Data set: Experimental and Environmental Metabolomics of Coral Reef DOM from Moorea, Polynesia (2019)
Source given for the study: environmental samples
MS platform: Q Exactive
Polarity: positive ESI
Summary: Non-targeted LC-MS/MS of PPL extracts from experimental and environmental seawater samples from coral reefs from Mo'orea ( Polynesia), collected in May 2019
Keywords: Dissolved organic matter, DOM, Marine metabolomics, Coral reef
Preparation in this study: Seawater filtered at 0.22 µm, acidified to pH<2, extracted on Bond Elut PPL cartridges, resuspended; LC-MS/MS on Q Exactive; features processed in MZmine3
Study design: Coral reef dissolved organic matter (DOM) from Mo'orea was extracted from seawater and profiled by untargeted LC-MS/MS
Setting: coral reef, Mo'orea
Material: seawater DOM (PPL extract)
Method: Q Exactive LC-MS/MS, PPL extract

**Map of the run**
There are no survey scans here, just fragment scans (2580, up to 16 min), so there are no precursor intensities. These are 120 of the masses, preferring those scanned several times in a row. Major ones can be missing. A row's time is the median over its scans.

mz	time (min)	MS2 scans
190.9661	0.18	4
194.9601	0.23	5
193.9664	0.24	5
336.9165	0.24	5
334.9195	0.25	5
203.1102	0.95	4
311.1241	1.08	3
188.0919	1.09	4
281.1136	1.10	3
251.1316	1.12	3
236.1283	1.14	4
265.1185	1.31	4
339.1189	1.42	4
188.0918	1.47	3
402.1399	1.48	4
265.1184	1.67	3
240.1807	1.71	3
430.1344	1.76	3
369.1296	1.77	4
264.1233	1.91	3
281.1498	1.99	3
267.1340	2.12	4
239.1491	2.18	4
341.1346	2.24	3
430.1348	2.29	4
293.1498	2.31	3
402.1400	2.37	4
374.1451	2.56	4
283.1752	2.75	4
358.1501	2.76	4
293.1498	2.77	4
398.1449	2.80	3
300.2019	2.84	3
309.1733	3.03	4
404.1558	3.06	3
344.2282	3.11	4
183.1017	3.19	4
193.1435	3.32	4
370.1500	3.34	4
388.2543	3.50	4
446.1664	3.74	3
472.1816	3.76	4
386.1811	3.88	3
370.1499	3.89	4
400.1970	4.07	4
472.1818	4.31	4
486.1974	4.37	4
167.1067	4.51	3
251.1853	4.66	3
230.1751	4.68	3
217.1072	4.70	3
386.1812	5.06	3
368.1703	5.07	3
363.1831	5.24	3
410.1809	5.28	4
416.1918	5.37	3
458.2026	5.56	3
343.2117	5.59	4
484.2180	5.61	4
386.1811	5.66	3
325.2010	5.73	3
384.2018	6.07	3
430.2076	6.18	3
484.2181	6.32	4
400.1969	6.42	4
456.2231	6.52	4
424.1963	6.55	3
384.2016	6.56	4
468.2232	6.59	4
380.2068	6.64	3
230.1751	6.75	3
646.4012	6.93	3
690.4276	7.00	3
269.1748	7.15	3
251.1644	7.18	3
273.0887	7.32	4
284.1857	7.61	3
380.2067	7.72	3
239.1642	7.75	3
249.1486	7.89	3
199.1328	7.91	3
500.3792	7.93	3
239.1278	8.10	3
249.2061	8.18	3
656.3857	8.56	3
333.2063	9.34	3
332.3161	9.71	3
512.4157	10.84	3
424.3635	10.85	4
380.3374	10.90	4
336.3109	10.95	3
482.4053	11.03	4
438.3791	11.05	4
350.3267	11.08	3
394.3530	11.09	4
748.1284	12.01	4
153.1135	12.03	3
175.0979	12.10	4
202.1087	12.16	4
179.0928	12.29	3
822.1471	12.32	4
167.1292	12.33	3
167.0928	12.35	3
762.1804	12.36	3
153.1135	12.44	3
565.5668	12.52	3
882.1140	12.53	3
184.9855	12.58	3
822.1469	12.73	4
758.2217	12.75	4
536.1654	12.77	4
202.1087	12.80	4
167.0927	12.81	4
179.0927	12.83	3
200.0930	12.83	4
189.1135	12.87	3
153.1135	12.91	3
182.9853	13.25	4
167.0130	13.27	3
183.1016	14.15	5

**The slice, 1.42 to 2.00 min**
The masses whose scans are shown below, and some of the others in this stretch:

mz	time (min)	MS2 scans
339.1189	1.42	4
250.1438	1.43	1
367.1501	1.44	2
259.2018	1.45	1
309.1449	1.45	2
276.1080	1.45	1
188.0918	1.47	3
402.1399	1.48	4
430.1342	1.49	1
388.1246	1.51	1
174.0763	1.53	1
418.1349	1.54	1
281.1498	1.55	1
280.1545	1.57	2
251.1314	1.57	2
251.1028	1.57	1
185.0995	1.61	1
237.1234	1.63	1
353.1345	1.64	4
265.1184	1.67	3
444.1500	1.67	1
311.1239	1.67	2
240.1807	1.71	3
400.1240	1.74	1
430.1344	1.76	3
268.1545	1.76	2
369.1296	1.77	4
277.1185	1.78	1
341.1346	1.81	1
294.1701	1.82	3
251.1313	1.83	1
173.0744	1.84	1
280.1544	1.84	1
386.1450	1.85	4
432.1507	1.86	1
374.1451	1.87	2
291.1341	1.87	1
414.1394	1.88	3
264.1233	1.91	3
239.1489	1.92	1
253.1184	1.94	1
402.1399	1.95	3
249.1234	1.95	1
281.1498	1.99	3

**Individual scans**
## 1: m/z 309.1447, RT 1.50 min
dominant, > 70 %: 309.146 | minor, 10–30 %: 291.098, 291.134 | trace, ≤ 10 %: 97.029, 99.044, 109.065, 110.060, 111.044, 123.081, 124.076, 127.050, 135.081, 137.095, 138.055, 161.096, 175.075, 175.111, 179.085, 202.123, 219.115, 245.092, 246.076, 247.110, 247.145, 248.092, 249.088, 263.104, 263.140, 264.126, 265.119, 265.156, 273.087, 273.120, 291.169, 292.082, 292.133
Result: The ion is C15H21N2O5+. A better scan would help confirm this.

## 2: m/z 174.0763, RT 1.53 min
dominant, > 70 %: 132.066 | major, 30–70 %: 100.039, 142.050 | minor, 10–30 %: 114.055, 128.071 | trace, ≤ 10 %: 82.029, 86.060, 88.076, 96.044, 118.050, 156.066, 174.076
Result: C7H12NO4+; most likely C7H11NO4 as [M+H]+. No structure assigned. (p = 0.90).
Peak formulas, by exact mass: 86.060 C4H8NO+ loss of C3H4O3; 88.076 C4H10NO+ loss of C3H2O3; 96.044 C5H6NO+ loss of C2H6O3; 100.039 C4H6NO2+ loss of C3H6O2; 114.055 C5H8NO2+ loss of C2H4O2; 118.050 C4H8NO3+ loss of C3H4O; 128.071 C6H10NO2+ loss of CH2O2; 132.066 C5H10NO3+ loss of C2H2O; 142.050 C6H8NO3+ loss of CH4O; 156.066 C7H10NO3+ loss of H2O; 174.076 C7H12NO4+ precursor

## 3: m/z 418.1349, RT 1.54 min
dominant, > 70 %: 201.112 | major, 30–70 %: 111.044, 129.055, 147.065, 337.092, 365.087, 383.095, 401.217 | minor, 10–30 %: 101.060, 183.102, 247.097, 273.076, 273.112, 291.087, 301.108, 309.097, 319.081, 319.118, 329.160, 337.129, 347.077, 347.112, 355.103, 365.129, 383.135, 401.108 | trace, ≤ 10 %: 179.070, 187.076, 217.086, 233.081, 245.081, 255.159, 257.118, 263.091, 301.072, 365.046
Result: C17H24NO11+; most likely C17H20O11 as [M+NH4]+. No structure assigned. (p = 0.89).
Peak formulas, by exact mass: 101.060 C5H9O2+; 111.044 C6H7O2+; 129.055 C6H9O3+; 147.065 C6H11O4+; 179.070 C10H11O3+; 183.102 C10H15O3+; 187.076 C12H11O2+; 201.112 C10H17O4+; 217.086 C13H13O3+; 233.081 C13H13O4+; 245.081 C14H13O4+; 247.097 C14H15O4+; 255.159 C14H23O4+; 257.118 C16H17O3+; 263.091 C14H15O5+; 273.076 C15H13O5+; 273.112 C16H17O4+; 291.087 C15H15O6+; 309.097 C15H17O7+; 319.081 C16H15O7+; 337.092 C16H17O8+; 347.077 C17H15O8+; 355.103 C16H19O9+ loss of CH5NO2; 365.087 C17H17O9+ loss of 2 H2O + NH3; 401.108 C17H21O11+ loss of NH3

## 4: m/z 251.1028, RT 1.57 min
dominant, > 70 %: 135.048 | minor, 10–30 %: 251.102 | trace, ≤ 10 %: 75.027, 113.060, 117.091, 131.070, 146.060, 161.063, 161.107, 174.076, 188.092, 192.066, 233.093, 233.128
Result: The ion is C12H15N2O4+. A better scan would help confirm this.

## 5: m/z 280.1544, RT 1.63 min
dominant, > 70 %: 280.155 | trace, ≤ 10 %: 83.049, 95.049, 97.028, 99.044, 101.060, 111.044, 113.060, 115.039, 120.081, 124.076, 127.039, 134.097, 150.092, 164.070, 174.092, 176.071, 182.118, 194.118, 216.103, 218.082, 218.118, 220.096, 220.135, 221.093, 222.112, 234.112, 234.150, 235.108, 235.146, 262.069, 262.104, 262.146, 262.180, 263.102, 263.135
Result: The ion is C15H22NO4+. (p = 0.92).
Peak formulas, by exact mass: 83.049 C5H7O+; 95.049 C6H7O+; 97.028 C5H5O2+; 99.044 C5H7O2+; 101.060 C5H9O2+; 111.044 C6H7O2+; 113.060 C6H9O2+; 115.039 C5H7O3+; 120.081 C8H10N+; 124.076 C7H10NO+; 127.039 C6H7O3+; 134.097 C9H12N+; 150.092 C9H12NO+; 164.070 C9H10NO2+; 174.092 C11H12NO+; 176.071 C10H10NO2+; 182.118 C10H16NO2+ loss of C5H6O2; 194.118 C11H16NO2+ loss of C4H6O2; 216.103 C13H14NO2+; 218.082 C12H12NO3+; 218.118 C13H16NO2+ loss of C2H6O2; 220.096 C12H14NO3+ loss of C3H8O; 222.112 C12H16NO3+ loss of C3H6O; 234.112 C13H16NO3+ loss of C2H6O; 234.150 C14H20NO2+ loss of CH2O2; 280.155 C15H22NO4+ precursor

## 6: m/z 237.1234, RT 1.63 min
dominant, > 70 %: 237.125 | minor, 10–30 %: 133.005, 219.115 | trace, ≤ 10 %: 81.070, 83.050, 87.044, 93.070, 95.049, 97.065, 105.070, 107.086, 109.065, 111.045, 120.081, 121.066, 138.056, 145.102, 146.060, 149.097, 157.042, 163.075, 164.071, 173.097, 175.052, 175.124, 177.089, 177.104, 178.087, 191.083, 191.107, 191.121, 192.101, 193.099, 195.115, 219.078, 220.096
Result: Losses from the precursor: NH3 to 220.096, CH3NO to 192.101, C2H6O to 191.083, C3H9NO2 to 146.060. By mass alone: 149.097 C10H13O+, 138.056 C7H8NO2+, 120.081 C8H10N+, 111.045 C6H7O2+, 109.065 C7H9O+, 107.086 C8H11+, 105.070 C8H9+, 97.065 C6H9O+, 95.049 C6H7O+, 93.070 C7H9+, 87.044 C4H7O2+, 83.050 C5H7O+, 81.070 C6H9+.

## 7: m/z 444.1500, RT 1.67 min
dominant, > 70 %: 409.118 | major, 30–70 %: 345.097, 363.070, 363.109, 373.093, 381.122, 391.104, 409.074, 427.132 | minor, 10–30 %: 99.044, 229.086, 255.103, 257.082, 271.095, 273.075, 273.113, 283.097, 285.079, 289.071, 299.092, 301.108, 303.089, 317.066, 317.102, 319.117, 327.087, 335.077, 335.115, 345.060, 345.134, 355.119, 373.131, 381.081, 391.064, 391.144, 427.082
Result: C19H26NO11+; most likely C19H22O11 as [M+NH4]+. No structure assigned.

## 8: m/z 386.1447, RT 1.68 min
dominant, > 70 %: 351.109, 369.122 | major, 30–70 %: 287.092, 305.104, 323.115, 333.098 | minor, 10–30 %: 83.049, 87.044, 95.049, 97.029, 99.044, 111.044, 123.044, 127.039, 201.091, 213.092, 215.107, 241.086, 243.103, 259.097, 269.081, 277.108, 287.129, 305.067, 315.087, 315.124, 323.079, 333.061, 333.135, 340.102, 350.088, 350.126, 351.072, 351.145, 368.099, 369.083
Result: C17H24NO9+; most likely C17H20O9 as [M+NH4]+. No structure assigned. (p = 0.96).
Peak formulas, by exact mass: 83.049 C5H7O+; 87.044 C4H7O2+; 95.049 C6H7O+; 97.029 C5H5O2+; 99.044 C5H7O2+; 111.044 C6H7O2+; 123.044 C7H7O2+; 127.039 C6H7O3+; 201.091 C13H13O2+; 213.092 C14H13O2+; 215.107 C14H15O2+; 241.086 C15H13O3+; 243.103 C15H15O3+; 259.097 C15H15O4+; 269.081 C16H13O4+; 277.108 C15H17O5+; 287.092 C16H15O5+; 315.087 C17H15O6+; 333.098 C17H17O7+ loss of 2 H2O + NH3; 340.102 C15H18NO8+ loss of C2H6O

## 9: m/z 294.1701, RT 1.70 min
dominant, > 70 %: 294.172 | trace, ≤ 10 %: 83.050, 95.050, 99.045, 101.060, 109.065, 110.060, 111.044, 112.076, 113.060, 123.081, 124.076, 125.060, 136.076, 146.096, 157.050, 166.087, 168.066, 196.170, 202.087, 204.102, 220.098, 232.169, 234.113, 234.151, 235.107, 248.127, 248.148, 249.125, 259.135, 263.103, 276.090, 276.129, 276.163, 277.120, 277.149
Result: Ion formula probably C16H24NO4+. (p = 0.84).
Peak formulas, by exact mass: 83.050 C5H7O+; 95.050 C6H7O+; 99.045 C5H7O2+; 101.060 C5H9O2+; 109.065 C7H9O+; 110.060 C6H8NO+; 111.044 C6H7O2+; 112.076 C6H10NO+; 113.060 C6H9O2+; 123.081 C8H11O+; 124.076 C7H10NO+; 125.060 C7H9O2+; 136.076 C8H10NO+; 146.096 C10H12N+; 157.050 C7H9O4+; 166.087 C9H12NO2+; 168.066 C8H10NO3+; 196.170 C12H22NO+ loss of C4H2O3; 204.102 C12H14NO2+ loss of C4H10O2; 220.098 C12H14NO3+ loss of C4H10O; 232.169 C15H22NO+ loss of CH2O3; 234.113 C13H16NO3+ loss of C3H8O; 248.127 C14H18NO3+ loss of C2H6O; 294.172 C16H24NO4+ precursor

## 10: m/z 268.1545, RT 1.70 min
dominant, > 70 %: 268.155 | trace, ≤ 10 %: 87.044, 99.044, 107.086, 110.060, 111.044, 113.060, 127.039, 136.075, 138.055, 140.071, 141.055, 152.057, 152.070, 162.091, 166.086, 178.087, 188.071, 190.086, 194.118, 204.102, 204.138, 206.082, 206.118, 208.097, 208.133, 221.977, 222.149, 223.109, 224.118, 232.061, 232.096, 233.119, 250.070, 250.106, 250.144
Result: C14H22NO4+; most likely C14H21NO4 as [M+H]+. No structure assigned. A better scan would help confirm this. (p = 0.75).
Peak formulas, by exact mass: 87.044 C4H7O2+; 99.044 C5H7O2+; 107.086 C8H11+; 110.060 C6H8NO+; 111.044 C6H7O2+; 113.060 C6H9O2+; 127.039 C6H7O3+; 136.075 C8H10NO+; 138.055 C7H8NO2+; 140.071 C7H10NO2+; 141.055 C7H9O3+; 152.070 C8H10NO2+; 162.091 C10H12NO+; 166.086 C9H12NO2+; 178.087 C10H12NO2+ loss of C4H10O2; 188.071 C11H10NO2+; 190.086 C11H12NO2+; 194.118 C11H16NO2+ loss of C3H6O2; 204.102 C12H14NO2+; 204.138 C13H18NO+ loss of CH2O2 + H2O; 206.082 C11H12NO3+; 206.118 C12H16NO2+ loss of C2H6O2; 208.097 C11H14NO3+ loss of C3H8O; 208.133 C12H18NO2+ loss of C2H4O2; 222.149 C13H20NO2+ loss of CH2O2; 250.144 C14H20NO3+ loss of H2O; 268.155 C14H22NO4+ precursor

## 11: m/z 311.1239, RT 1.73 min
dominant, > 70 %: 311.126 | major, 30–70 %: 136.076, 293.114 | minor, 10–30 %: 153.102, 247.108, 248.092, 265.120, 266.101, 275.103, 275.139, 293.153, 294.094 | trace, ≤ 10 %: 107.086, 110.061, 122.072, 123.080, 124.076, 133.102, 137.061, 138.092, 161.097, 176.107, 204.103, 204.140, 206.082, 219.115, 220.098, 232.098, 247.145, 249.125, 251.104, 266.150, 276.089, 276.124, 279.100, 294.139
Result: [M+H]+ of C14H18N2O6; a weak lead is NC(=O)CCC(NC(Cc1ccc(O)cc1)C(=O)O)C(=O)O or something close to it. (p = 0.54). Class: Carboxylic acids and derivatives.
Structure candidates for C14H18N2O6 [M+H]+, most likely first: NC(=O)CCC(NC(Cc1ccc(O)cc1)C(=O)O)C(=O)O, p=0.17; something else, p=0.83
Peak formulas, by exact mass: 107.086 C8H11+; 110.061 C6H8NO+; 123.080 C8H11O+; 124.076 C7H10NO+; 133.102 C10H13+; 136.076 C8H10NO+; 137.061 C8H9O2+; 138.092 C8H12NO+; 153.102 C8H13N2O+; 161.097 C11H13O+; 176.107 C11H14NO+; 204.103 C12H14NO2+; 206.082 C11H12NO3+; 220.098 C12H14NO3+ loss of C2H5NO3; 232.098 C13H14NO3+ loss of CH5NO3; 247.108 C13H15N2O3+ loss of CH2O2 + H2O; 248.092 C13H14NO4+ loss of CH5NO2; 251.104 C12H15N2O4+ loss of C2H4O2; 275.103 C14H15N2O4+ loss of 2 H2O; 293.114 C14H17N2O5+ loss of H2O; 311.126 C14H19N2O6+ precursor

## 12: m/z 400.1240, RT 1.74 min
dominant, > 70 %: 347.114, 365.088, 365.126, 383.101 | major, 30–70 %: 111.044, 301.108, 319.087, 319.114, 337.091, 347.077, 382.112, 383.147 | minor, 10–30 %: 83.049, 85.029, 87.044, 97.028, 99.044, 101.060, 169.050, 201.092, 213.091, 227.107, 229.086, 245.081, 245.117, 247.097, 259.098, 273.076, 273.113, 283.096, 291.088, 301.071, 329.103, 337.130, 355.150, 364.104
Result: Ion formula probably C17H22NO10+.

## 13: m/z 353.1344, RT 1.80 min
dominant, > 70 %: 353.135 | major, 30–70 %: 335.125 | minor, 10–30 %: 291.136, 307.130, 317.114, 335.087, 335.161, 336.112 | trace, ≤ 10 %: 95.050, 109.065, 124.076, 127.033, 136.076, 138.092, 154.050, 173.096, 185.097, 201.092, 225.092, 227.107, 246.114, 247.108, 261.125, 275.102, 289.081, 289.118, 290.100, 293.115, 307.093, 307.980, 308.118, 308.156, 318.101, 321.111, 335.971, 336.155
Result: The ion is C16H21N2O7+. A better scan would help confirm this.

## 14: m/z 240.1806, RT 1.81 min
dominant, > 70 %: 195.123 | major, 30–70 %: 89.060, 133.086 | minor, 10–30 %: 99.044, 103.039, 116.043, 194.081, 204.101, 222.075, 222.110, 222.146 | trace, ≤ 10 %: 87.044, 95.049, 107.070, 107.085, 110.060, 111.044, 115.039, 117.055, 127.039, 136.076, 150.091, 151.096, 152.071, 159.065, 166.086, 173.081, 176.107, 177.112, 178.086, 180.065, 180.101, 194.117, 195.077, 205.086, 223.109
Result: C10H26NO5+; most likely C10H22O5 as [M+NH4]+. No structure assigned. (p = 0.87). Class: Organooxygen compounds.
Structure candidates for C10H22O5 [M+NH4]+, most likely first: 3,6,9,12-Tetraoxatetradecan-1-ol, CCOCCOCCOCCOCCO, p=0.43; something else, p=0.57
Peak formulas, by exact mass: 87.044 C4H7O2+; 89.060 C4H9O2+; 95.049 C6H7O+; 99.044 C5H7O2+; 103.039 C4H7O3+; 107.070 C4H11O3+; 107.085 C8H11+; 111.044 C6H7O2+; 115.039 C5H7O3+; 117.055 C5H9O3+; 151.096 C6H15O4+ loss of C4H11NO; 177.112 C8H17O4+; 195.123 C8H19O5+ loss of C2H7N

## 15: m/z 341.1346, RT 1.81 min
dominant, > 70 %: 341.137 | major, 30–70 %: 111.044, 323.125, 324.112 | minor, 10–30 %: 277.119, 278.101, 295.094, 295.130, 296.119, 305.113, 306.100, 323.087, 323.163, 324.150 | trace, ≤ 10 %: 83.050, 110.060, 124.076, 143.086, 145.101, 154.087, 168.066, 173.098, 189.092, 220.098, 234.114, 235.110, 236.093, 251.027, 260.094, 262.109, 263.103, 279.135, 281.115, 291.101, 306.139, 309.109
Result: Losses from the precursor: H2O to 323.125, 2 H2O to 305.113, CH2O2 to 295.130, CH2O2 + H2O to 277.119. By mass alone: 145.101 C11H13+, 143.086 C11H11+, 124.076 C7H10NO+, 111.044 C6H7O2+, 110.060 C6H8NO+, 83.050 C5H7O+.

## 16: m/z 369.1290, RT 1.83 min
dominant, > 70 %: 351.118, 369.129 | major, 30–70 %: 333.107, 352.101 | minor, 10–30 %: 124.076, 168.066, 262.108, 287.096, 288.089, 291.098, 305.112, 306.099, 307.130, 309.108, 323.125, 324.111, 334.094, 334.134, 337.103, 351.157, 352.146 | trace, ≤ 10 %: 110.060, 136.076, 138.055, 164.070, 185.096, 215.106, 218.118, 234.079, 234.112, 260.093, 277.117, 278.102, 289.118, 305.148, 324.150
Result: The ion is C16H21N2O8+. A better scan would help confirm this.

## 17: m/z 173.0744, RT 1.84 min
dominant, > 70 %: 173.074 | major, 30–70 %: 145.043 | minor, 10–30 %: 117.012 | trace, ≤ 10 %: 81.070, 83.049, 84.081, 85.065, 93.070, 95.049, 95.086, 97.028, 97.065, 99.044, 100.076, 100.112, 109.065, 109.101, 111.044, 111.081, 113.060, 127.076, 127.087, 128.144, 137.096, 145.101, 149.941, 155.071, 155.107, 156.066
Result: C7H13N2OS+; most likely C7H12N2OS as [M+H]+. No structure assigned. (p = 0.76).
Peak formulas, by exact mass: 83.049 C5H7O+ loss of C2H6N2S; 85.065 C5H9O+ loss of C2H4N2S; 93.070 C7H9+ loss of H4N2OS; 95.049 C6H7O+ loss of CH6N2S; 95.086 C7H11+ loss of H2N2OS; 97.065 C6H9O+ loss of CH4N2S; 100.076 C5H10NO+ loss of C2H3NS; 111.081 C7H11O+ loss of H2N2S; 117.012 C3H5N2OS+ loss of C4H8; 145.043 C5H9N2OS+ loss of C2H4; 173.074 C7H13N2OS+ precursor

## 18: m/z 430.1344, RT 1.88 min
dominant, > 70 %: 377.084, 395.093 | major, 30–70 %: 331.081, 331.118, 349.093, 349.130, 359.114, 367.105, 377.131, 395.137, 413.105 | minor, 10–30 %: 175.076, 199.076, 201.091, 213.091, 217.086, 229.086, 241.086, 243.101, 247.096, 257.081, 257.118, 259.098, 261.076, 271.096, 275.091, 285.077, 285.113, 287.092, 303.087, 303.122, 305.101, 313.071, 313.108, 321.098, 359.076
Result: The ion is C18H24NO11+. (p = 0.98).
Peak formulas, by exact mass: 175.076 C11H11O2+; 199.076 C13H11O2+; 201.091 C13H13O2+; 213.091 C14H13O2+; 217.086 C13H13O3+; 229.086 C14H13O3+; 241.086 C15H13O3+; 243.101 C15H15O3+; 247.096 C14H15O4+; 257.081 C15H13O4+; 257.118 C16H17O3+; 261.076 C14H13O5+; 271.096 C16H15O4+; 275.091 C15H15O5+; 285.077 C16H13O5+; 285.113 C17H17O4+; 287.092 C16H15O5+; 303.087 C16H15O6+; 303.122 C17H19O5+; 305.101 C16H17O6+; 313.071 C17H13O6+; 321.098 C16H17O7+; 331.081 C17H15O7+; 349.093 C17H17O8+; 359.076 C18H15O8+; 377.131 C15H23NO10+•

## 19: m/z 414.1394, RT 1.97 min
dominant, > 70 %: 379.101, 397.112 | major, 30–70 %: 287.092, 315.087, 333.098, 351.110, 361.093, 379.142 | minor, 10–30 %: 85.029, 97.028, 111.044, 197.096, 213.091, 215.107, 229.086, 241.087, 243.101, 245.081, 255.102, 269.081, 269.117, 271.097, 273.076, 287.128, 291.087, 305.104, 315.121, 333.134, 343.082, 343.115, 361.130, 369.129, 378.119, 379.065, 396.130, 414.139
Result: The ion is C18H24NO10+. (p = 0.96).
Peak formulas, by exact mass: 85.029 C4H5O2+; 97.028 C5H5O2+; 111.044 C6H7O2+; 197.096 C14H13O+; 213.091 C14H13O2+; 215.107 C14H15O2+; 229.086 C14H13O3+; 241.087 C15H13O3+; 243.101 C15H15O3+; 245.081 C14H13O4+; 255.102 C16H15O3+; 269.081 C16H13O4+; 269.117 C17H17O3+; 271.097 C16H15O4+; 273.076 C15H13O5+; 287.092 C16H15O5+; 287.128 C17H19O4+; 291.087 C15H15O6+; 315.087 C17H15O6+; 343.082 C18H15O7+; 361.093 C18H17O8+ loss of 2 H2O + NH3; 378.119 C18H20NO8+ loss of 2 H2O; 396.130 C18H22NO9+ loss of H2O; 397.112 C18H21O10+ loss of NH3; 414.139 C18H24NO10+ precursor

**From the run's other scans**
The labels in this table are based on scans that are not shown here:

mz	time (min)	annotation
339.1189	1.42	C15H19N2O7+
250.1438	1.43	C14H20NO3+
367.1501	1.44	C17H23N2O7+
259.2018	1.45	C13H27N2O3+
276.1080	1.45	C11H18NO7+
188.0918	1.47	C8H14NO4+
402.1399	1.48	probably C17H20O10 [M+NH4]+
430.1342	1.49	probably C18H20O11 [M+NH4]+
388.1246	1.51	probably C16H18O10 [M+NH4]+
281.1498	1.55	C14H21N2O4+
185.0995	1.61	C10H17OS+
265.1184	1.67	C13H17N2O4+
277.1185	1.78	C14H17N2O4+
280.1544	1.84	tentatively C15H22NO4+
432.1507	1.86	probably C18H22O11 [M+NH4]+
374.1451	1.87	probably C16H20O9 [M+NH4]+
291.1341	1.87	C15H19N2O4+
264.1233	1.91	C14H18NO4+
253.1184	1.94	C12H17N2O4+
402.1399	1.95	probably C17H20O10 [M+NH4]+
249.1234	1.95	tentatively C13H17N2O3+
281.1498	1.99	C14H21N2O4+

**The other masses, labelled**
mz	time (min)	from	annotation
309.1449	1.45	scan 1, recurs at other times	probably C15H21N2O5+ (perhaps background, or a peak's tail)
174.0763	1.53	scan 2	probably C7H11NO4 [M+H]+
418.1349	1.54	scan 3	probably C17H20O11 [M+NH4]+
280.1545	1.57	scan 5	C15H22NO4+
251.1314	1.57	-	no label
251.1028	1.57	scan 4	probably C12H15N2O4+
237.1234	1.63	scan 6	no label
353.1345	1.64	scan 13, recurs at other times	probably C16H21N2O7+ (perhaps background, or a peak's tail)
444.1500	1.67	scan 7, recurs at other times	probably C19H22O11 [M+NH4]+ (perhaps background, or a peak's tail)
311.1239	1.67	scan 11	tentatively NC(=O)CCC(NC(Cc1ccc(O)cc1)C(=O)O)C(=O)O or an isomer, C14H18N2O6 [M+H]+
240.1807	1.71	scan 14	probably C10H22O5 [M+NH4]+
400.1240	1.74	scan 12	tentatively C17H22NO10+
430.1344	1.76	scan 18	C18H24NO11+
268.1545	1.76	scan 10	probably C14H21NO4 [M+H]+
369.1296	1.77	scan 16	probably C16H21N2O8+
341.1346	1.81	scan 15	no label
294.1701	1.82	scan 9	tentatively C16H24NO4+
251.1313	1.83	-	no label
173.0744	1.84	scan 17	probably C7H12N2OS [M+H]+
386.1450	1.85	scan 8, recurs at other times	probably C17H20O9 [M+NH4]+ (perhaps background, or a peak's tail)
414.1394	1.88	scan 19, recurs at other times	C18H24NO10+ (perhaps background, or a peak's tail)
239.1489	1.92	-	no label